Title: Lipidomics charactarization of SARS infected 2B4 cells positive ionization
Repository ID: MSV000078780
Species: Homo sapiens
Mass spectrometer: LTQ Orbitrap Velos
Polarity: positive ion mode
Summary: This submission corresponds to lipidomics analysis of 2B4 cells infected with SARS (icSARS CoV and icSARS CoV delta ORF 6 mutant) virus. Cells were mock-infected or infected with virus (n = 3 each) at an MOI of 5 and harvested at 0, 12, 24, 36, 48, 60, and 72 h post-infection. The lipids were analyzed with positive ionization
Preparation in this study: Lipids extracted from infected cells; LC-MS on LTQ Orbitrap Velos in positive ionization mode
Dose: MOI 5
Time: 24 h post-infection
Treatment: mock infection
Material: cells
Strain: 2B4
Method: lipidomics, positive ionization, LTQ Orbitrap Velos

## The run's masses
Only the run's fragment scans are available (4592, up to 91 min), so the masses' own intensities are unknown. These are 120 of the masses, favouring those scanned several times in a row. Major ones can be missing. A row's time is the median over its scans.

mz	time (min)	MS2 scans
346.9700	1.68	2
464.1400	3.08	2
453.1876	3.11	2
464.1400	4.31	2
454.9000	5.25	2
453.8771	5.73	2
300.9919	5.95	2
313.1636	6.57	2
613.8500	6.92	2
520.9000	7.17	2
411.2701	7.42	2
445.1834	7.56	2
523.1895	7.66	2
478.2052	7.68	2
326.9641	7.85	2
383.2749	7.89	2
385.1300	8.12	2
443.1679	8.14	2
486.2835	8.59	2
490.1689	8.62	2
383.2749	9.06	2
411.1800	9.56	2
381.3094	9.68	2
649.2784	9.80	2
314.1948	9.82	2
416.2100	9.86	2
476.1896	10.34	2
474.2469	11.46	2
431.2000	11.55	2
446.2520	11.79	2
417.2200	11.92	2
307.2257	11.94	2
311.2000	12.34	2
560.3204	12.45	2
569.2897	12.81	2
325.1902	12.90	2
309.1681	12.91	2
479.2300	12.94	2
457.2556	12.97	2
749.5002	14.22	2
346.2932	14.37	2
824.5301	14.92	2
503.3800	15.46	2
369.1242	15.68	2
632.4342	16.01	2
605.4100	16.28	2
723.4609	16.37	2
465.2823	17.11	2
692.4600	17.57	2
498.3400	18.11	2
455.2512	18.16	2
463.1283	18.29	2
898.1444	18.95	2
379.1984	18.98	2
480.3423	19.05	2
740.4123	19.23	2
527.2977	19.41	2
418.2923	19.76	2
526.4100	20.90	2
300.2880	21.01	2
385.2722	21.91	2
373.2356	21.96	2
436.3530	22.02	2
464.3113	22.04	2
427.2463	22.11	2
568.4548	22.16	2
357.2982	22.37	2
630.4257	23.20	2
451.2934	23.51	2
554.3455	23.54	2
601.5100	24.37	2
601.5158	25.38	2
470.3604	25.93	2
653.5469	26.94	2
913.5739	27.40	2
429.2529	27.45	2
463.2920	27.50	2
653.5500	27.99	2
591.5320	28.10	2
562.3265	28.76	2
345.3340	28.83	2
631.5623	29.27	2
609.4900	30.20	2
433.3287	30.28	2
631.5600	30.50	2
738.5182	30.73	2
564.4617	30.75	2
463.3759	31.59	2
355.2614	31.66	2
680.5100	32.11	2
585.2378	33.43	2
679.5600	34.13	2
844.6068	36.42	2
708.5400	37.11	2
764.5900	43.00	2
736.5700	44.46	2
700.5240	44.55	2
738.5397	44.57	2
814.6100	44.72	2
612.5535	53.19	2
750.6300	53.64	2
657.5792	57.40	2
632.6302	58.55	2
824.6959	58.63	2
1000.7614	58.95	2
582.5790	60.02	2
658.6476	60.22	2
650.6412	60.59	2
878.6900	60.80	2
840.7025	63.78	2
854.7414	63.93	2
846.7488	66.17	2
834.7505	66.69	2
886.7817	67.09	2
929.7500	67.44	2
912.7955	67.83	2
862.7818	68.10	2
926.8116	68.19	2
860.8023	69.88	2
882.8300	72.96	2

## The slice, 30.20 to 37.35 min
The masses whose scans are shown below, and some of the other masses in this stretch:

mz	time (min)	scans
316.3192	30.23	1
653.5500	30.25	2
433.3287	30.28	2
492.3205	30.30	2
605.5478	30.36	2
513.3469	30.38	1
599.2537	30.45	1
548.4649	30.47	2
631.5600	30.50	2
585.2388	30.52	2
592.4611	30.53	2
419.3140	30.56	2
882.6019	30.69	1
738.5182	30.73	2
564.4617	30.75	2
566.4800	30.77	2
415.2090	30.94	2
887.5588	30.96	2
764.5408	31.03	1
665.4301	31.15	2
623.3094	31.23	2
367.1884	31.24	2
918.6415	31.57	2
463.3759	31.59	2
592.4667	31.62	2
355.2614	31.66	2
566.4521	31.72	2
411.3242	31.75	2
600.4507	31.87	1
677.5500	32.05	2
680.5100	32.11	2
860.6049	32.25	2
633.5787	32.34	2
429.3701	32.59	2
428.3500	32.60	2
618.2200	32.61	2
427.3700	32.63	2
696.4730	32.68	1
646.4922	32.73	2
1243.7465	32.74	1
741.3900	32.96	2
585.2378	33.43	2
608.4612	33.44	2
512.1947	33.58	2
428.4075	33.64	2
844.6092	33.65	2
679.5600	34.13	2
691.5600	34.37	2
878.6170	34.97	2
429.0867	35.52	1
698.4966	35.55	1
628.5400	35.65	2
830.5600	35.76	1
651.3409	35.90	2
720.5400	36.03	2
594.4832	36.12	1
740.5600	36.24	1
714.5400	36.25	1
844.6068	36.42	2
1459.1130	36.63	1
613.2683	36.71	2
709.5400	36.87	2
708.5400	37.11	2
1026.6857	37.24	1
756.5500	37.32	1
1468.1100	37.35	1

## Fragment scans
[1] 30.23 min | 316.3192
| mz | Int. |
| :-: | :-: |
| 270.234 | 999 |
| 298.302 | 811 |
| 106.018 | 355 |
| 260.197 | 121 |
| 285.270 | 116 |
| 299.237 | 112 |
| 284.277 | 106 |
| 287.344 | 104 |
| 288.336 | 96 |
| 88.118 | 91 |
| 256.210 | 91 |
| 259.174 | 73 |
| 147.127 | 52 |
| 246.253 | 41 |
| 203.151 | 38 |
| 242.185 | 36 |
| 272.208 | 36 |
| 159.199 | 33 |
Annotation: Ion formula probably C19H42NO2+.

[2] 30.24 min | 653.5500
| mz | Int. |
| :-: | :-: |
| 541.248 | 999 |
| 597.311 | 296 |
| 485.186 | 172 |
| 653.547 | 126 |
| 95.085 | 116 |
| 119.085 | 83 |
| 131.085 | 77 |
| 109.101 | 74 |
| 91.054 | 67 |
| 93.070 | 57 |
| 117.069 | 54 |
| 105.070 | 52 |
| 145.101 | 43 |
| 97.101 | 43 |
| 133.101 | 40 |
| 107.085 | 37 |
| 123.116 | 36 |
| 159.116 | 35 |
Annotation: Low-mass fragments fit 131.085 C10H11+, 119.085 C9H11+, 117.069 C9H9+, 109.101 C8H13+, 105.070 C8H9+, 95.085 C7H11+, 93.070 C7H9+, 91.054 C7H7+.

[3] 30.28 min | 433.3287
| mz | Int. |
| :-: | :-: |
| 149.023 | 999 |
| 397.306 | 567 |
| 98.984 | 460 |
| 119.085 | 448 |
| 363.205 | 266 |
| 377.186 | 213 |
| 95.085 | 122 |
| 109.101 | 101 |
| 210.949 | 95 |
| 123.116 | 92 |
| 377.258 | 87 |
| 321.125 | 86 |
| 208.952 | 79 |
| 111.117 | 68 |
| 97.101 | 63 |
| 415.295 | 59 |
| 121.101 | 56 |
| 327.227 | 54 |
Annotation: Ion formula probably C27H45O4+. This scan alone may not settle the call.
Peaks: 95.085 = C7H11+ | 97.101 = C7H13+ | 109.101 = C8H13+ | 111.117 = C8H15+ | 119.085 = C9H11+ | 121.101 = C9H13+ | 123.116 = C9H15+ | 149.023 = C8H5O3+

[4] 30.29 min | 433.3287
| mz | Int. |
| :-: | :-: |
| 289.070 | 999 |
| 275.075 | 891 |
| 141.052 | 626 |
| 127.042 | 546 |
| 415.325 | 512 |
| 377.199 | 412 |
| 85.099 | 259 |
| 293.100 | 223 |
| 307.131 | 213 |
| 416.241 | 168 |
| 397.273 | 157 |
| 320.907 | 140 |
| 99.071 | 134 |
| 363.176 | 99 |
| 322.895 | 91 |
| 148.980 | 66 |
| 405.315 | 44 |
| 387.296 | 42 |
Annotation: Ion formula probably C27H45O4+. This scan alone may not settle the call. Much of the strong signal is not assigned to this ion.

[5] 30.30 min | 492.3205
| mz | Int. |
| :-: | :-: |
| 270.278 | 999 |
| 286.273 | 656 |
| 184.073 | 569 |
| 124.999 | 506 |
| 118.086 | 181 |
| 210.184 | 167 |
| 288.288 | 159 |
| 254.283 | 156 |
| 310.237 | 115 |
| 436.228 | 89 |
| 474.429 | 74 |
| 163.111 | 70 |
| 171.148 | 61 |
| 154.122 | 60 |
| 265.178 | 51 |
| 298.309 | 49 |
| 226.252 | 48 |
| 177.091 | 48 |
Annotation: Low-mass fragments fit 171.148 C9H19N2O+, 163.111 C11H15O+, 154.122 C9H16NO+, 118.086 C5H12NO2+. Ranked ion formulas (unconfirmed): C28H47NO4P+, score 0.16.

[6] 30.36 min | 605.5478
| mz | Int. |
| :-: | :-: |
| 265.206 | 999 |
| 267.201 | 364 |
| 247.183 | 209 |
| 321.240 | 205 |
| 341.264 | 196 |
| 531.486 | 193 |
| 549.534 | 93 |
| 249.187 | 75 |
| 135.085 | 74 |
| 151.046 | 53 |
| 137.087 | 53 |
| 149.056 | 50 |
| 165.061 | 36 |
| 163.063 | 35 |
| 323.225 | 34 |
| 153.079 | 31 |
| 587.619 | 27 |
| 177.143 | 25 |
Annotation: Composition C39H73O4+; not identified further. This scan alone may not settle the call.

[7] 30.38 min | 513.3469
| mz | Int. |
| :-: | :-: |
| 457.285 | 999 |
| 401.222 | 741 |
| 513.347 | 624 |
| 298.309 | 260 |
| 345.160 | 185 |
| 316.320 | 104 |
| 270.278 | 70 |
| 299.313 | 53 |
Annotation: Ion formula probably C32H50O3P+.
Peaks: 345.160 = C20H26O3P+ | 401.222 = C24H34O3P+ | 457.285 = C28H42O3P+ loss of C4H8 | 513.347 = C32H50O3P+ precursor
Ranked candidates for C32H49O3P [M+H]+: 0.12 CC(C)COp1oc2c(C(C)(C)C)cc(C(C)(C)C)cc2c2cc(C(C)(C)C)cc(C(C)(C)C)c2o1 | 0.08 CCCCOp1oc2c(C(C)(C)C)cc(C(C)(C)C)cc2c2cc(C(C)(C)C)cc(C(C)(C)C)c2o1 (in silico) | 0.04 CC(C)COp1oc2c(CC(C)C)cc(CC(C)C)cc2c2cc(CC(C)C)cc(CC(C)C)c2o1 | 0.76 other

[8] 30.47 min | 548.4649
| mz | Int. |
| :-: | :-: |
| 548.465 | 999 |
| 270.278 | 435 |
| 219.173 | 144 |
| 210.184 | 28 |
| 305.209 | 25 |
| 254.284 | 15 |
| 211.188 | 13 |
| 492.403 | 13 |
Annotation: Ion formula probably C34H62NO4+. This scan alone may not settle the call.
Peaks: 210.184 = C13H24NO+ | 219.173 = C15H23O+ | 270.278 = C17H36NO+ | 305.209 = C19H29O3+ | 548.465 = C34H62NO4+ precursor

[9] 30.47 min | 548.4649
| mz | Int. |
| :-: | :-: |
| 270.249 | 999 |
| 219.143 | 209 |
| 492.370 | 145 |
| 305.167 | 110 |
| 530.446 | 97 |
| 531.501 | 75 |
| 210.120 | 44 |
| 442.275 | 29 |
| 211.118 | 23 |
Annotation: Ion formula probably C34H62NO4+. This scan alone may not settle the call. Much of the strong signal is not assigned to this ion.

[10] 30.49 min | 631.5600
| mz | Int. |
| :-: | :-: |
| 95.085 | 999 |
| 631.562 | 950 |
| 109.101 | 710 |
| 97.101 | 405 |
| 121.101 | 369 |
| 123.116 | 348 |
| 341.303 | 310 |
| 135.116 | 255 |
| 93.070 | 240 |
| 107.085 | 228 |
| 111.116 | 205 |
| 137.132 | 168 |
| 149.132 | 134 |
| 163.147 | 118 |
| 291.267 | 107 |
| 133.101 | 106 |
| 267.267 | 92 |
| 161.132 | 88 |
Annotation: Likely formula C41H76O5 ([M+H-H2O]+, ion C41H75O4+). Likely class: Glycerolipids.
Peaks: 93.070 = C7H9+ | 95.085 = C7H11+ | 97.101 = C7H13+ | 107.085 = C8H11+ | 109.101 = C8H13+ | 111.116 = C8H15+ | 121.101 = C9H13+ | 123.116 = C9H15+ | 133.101 = C10H13+ | 135.116 = C10H15+ | 137.132 = C10H17+ | 149.132 = C11H17+ | 161.132 = C12H17+ | 163.147 = C12H19+ | 267.267 = C18H35O+ | 291.267 = C20H35O+ | 341.303 = C21H41O3+ | 631.562 = C41H75O4+ precursor

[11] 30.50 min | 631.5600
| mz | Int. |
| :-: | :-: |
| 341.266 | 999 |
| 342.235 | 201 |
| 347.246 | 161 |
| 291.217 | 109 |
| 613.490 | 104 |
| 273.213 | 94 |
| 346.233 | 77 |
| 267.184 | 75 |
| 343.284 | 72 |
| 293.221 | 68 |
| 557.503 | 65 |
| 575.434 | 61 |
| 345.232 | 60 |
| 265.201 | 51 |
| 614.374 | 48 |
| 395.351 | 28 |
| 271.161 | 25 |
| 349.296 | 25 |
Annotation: Likely formula C41H76O5 ([M+H-H2O]+, ion C41H75O4+). Likely class: Glycerolipids. This scan alone may not settle the call.
Peaks: 341.266 = C20H37O4+ | 343.284 = C20H39O4+

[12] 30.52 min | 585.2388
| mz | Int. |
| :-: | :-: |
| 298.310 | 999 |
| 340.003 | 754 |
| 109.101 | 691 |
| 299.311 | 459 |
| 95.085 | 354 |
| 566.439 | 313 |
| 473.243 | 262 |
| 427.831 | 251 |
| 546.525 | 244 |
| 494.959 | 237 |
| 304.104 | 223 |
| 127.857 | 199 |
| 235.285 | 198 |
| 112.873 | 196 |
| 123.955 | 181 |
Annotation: Low-mass fragments fit 109.101 C8H13+, 95.085 C7H11+.

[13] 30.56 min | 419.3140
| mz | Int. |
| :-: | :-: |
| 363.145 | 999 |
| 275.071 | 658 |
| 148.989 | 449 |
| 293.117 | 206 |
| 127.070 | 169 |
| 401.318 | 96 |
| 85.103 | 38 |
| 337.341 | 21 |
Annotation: Composition C26H43O4+; not identified further. This scan alone may not settle the call. Much of the strong signal is not assigned to this ion.

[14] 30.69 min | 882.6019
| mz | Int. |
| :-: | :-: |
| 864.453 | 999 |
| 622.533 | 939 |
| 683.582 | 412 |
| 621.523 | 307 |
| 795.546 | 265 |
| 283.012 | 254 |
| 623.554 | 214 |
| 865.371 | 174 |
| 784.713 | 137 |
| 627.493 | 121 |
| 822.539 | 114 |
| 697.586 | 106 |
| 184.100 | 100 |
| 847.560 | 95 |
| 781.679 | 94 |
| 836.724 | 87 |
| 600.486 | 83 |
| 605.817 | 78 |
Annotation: Ion formula probably C45H89NO13P+. Another ion of the same compound would help confirm this.

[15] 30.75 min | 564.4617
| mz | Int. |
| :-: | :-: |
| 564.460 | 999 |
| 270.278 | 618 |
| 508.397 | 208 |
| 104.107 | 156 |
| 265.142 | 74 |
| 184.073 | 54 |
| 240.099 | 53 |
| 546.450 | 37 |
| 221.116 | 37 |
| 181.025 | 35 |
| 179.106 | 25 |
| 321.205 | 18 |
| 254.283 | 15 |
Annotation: Ranked ion formulas (unconfirmed): C34H62NO5+, score 0.74. If right, neutral C34H61NO5, [M+H]+. If C34H62NO5+: assigned product ions: 546.450 C34H60NO4+, 508.397 C30H54NO5+, 270.278 C17H36NO+, 265.142 C15H21O4+, 221.116 C13H17O3+, 179.106 C11H15O2+, 104.107 C5H14NO+.

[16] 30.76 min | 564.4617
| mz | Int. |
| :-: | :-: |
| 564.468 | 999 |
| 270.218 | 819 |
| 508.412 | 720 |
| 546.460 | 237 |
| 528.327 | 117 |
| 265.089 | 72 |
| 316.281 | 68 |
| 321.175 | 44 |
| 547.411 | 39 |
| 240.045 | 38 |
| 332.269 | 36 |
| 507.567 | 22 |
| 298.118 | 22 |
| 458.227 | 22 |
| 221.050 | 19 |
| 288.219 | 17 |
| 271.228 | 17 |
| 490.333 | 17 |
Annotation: Ranked ion formulas (unconfirmed): C34H62NO5+, score 0.09.

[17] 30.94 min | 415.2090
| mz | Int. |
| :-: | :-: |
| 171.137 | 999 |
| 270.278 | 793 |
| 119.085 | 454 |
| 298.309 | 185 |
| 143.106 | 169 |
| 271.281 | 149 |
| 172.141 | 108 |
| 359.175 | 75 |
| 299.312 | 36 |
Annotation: Ion formula probably C24H31O6+. This scan alone may not settle the call.
Peaks: 119.085 = C9H11+ | 143.106 = C8H15O2+ | 171.137 = C10H19O2+
Ranked candidates for C24H30O6 [M+H]+: 0.11 Dimethyldibenzylidene sorbitol, Cc1ccc(C2OC3COC(c4ccc(C)c(C)c4)OC3C(C(O)CO)O2)cc1C | 0.06 CCc1ccc(C2OC3COC(c4ccc(CC)cc4)OC3C(C(O)CO)O2)cc1 | 0.83 other

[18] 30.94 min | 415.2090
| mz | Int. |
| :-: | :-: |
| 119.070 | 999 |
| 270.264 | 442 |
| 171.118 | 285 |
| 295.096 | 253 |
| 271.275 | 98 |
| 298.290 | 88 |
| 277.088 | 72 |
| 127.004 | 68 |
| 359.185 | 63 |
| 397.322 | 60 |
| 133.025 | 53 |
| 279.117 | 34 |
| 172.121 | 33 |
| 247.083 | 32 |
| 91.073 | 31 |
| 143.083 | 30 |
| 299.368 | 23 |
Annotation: Ion formula probably C24H31O6+. This scan alone may not settle the call.
Peaks: 119.070 = C5H11O3+ | 359.185 = C21H27O5+ loss of C3H4O
Ranked candidates for C24H30O6 [M+H]+: 0.11 Dimethyldibenzylidene sorbitol, Cc1ccc(C2OC3COC(c4ccc(C)c(C)c4)OC3C(C(O)CO)O2)cc1C | 0.06 CCc1ccc(C2OC3COC(c4ccc(CC)cc4)OC3C(C(O)CO)O2)cc1 | 0.83 other

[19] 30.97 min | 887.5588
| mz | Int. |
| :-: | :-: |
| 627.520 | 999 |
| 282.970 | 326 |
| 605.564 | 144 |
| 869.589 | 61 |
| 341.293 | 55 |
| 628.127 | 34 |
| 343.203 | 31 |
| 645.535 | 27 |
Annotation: Likely formula C45H85O13P ([M+Na]+, ion C45H85NaO13P+). Likely class: Glycerophospholipids. This scan alone may not settle the call.
Peaks: 605.564 = C43H73O+

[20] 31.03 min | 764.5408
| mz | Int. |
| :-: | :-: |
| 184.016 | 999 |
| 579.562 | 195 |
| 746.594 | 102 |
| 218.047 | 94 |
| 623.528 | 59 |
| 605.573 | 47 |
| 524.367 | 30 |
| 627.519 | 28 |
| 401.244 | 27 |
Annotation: Probably PS 34:0, C40H78NO10P, as [M+H]+. This scan alone may not settle the call.
Peaks: 184.016 = C7H7NO3P+

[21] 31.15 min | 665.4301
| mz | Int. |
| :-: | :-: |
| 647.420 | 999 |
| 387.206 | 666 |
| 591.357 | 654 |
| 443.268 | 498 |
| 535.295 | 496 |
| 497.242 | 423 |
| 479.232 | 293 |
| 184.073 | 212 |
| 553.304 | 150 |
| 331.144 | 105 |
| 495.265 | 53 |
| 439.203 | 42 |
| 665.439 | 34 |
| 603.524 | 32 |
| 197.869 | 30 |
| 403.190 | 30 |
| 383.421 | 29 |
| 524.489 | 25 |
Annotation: Neutral losses: H2O to 647.420. Ranked ion formulas (unconfirmed): C31H61N4O11+, score 0.22.

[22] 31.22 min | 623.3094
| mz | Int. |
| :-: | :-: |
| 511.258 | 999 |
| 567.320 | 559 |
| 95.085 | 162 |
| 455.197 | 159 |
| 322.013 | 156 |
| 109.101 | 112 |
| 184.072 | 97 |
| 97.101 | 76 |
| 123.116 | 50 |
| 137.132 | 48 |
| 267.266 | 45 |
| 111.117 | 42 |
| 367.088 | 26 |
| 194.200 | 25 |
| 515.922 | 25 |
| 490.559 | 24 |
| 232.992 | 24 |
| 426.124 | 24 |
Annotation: Low-mass fragments fit 123.116 C9H15+, 109.101 C8H13+, 97.101 C7H13+, 95.085 C7H11+.

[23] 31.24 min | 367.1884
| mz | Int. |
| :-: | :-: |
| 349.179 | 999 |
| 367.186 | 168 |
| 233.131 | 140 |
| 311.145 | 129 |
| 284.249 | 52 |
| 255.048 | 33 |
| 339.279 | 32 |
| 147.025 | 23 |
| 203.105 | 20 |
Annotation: Composition C23H27O4+; not identified further. This scan alone may not settle the call.
Peaks: 233.131 = C18H17+ | 349.179 = C23H25O3+ loss of H2O | 367.186 = C23H27O4+ precursor

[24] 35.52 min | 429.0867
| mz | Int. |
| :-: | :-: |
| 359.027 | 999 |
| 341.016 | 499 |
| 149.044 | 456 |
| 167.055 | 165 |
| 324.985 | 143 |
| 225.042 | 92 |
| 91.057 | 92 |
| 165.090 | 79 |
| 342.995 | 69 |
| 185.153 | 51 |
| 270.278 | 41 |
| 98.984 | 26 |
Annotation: Reads as siloxane background ion.

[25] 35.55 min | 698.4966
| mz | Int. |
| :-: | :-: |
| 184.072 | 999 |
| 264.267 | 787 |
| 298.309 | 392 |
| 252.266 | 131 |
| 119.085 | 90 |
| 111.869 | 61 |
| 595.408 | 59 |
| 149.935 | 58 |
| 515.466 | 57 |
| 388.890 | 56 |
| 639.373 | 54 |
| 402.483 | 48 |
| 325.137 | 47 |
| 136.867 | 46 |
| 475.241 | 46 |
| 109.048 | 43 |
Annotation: Low-mass fragments fit 119.085 C9H11+. Ranked ion formulas (unconfirmed): C42H68NO7+, score 0.47.

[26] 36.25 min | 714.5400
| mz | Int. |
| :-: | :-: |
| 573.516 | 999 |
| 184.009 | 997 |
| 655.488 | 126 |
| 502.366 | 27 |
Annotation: Ion formula probably C40H77NO7P+.
Peaks: 655.488 = C37H70NO6P+•

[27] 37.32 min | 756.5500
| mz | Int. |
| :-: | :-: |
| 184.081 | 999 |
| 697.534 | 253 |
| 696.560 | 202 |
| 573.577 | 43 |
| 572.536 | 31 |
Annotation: Ion formula probably C42H79NO8P+.

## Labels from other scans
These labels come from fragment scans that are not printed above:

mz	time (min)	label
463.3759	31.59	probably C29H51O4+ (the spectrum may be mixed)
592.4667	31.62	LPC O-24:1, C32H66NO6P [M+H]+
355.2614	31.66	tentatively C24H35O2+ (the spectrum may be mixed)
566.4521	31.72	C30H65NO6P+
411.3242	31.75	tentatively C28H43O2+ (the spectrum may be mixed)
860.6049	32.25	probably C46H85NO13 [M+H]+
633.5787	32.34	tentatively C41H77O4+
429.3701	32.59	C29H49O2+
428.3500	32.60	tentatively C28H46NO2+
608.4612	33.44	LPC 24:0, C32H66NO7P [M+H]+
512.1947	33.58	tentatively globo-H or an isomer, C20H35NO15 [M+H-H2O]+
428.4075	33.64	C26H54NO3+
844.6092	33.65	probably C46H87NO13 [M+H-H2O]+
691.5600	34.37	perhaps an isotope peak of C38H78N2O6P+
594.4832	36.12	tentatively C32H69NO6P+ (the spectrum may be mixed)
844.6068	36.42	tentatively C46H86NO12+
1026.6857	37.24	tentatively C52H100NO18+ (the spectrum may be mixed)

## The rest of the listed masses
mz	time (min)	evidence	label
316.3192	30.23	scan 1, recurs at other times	tentatively C19H42NO2+ (perhaps background, or a peak's tail)
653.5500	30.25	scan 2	unknown
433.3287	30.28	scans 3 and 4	tentatively C27H45O4+
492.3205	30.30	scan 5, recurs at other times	unknown (perhaps background, or a peak's tail)
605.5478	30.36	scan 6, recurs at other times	probably C39H73O4+ (perhaps background, or a peak's tail)
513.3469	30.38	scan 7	tentatively C32H50O3P+
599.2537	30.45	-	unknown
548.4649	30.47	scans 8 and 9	tentatively C34H62NO4+
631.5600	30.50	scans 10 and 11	probably C41H76O5 [M+H-H2O]+
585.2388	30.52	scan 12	unknown
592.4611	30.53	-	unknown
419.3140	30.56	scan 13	probably C26H43O4+ (the spectrum may be mixed)
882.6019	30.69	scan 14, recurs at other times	tentatively C45H89NO13P+ (perhaps background, or a peak's tail)
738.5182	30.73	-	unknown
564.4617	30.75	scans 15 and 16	unknown
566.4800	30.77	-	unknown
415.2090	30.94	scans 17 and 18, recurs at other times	tentatively C24H31O6+ (perhaps background, or a peak's tail)
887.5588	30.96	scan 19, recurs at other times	probably C45H85O13P [M+Na]+ (perhaps background, or a peak's tail)
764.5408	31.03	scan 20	likely PS 34:0, C40H78NO10P [M+H]+
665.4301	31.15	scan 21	unknown
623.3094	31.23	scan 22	unknown
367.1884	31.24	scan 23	probably C23H27O4+
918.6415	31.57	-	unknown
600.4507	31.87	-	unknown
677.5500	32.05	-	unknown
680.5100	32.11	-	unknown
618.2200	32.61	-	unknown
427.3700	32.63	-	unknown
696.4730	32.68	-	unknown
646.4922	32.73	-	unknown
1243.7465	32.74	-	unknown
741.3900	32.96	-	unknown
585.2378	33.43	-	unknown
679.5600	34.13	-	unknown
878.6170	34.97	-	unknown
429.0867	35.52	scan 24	probably a siloxane background ion
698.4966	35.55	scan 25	unknown
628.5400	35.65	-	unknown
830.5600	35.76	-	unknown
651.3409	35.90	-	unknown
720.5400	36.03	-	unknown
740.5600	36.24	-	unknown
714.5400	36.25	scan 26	tentatively C40H77NO7P+
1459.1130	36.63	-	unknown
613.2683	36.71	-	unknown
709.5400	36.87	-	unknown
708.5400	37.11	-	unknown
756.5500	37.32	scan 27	tentatively C42H79NO8P+
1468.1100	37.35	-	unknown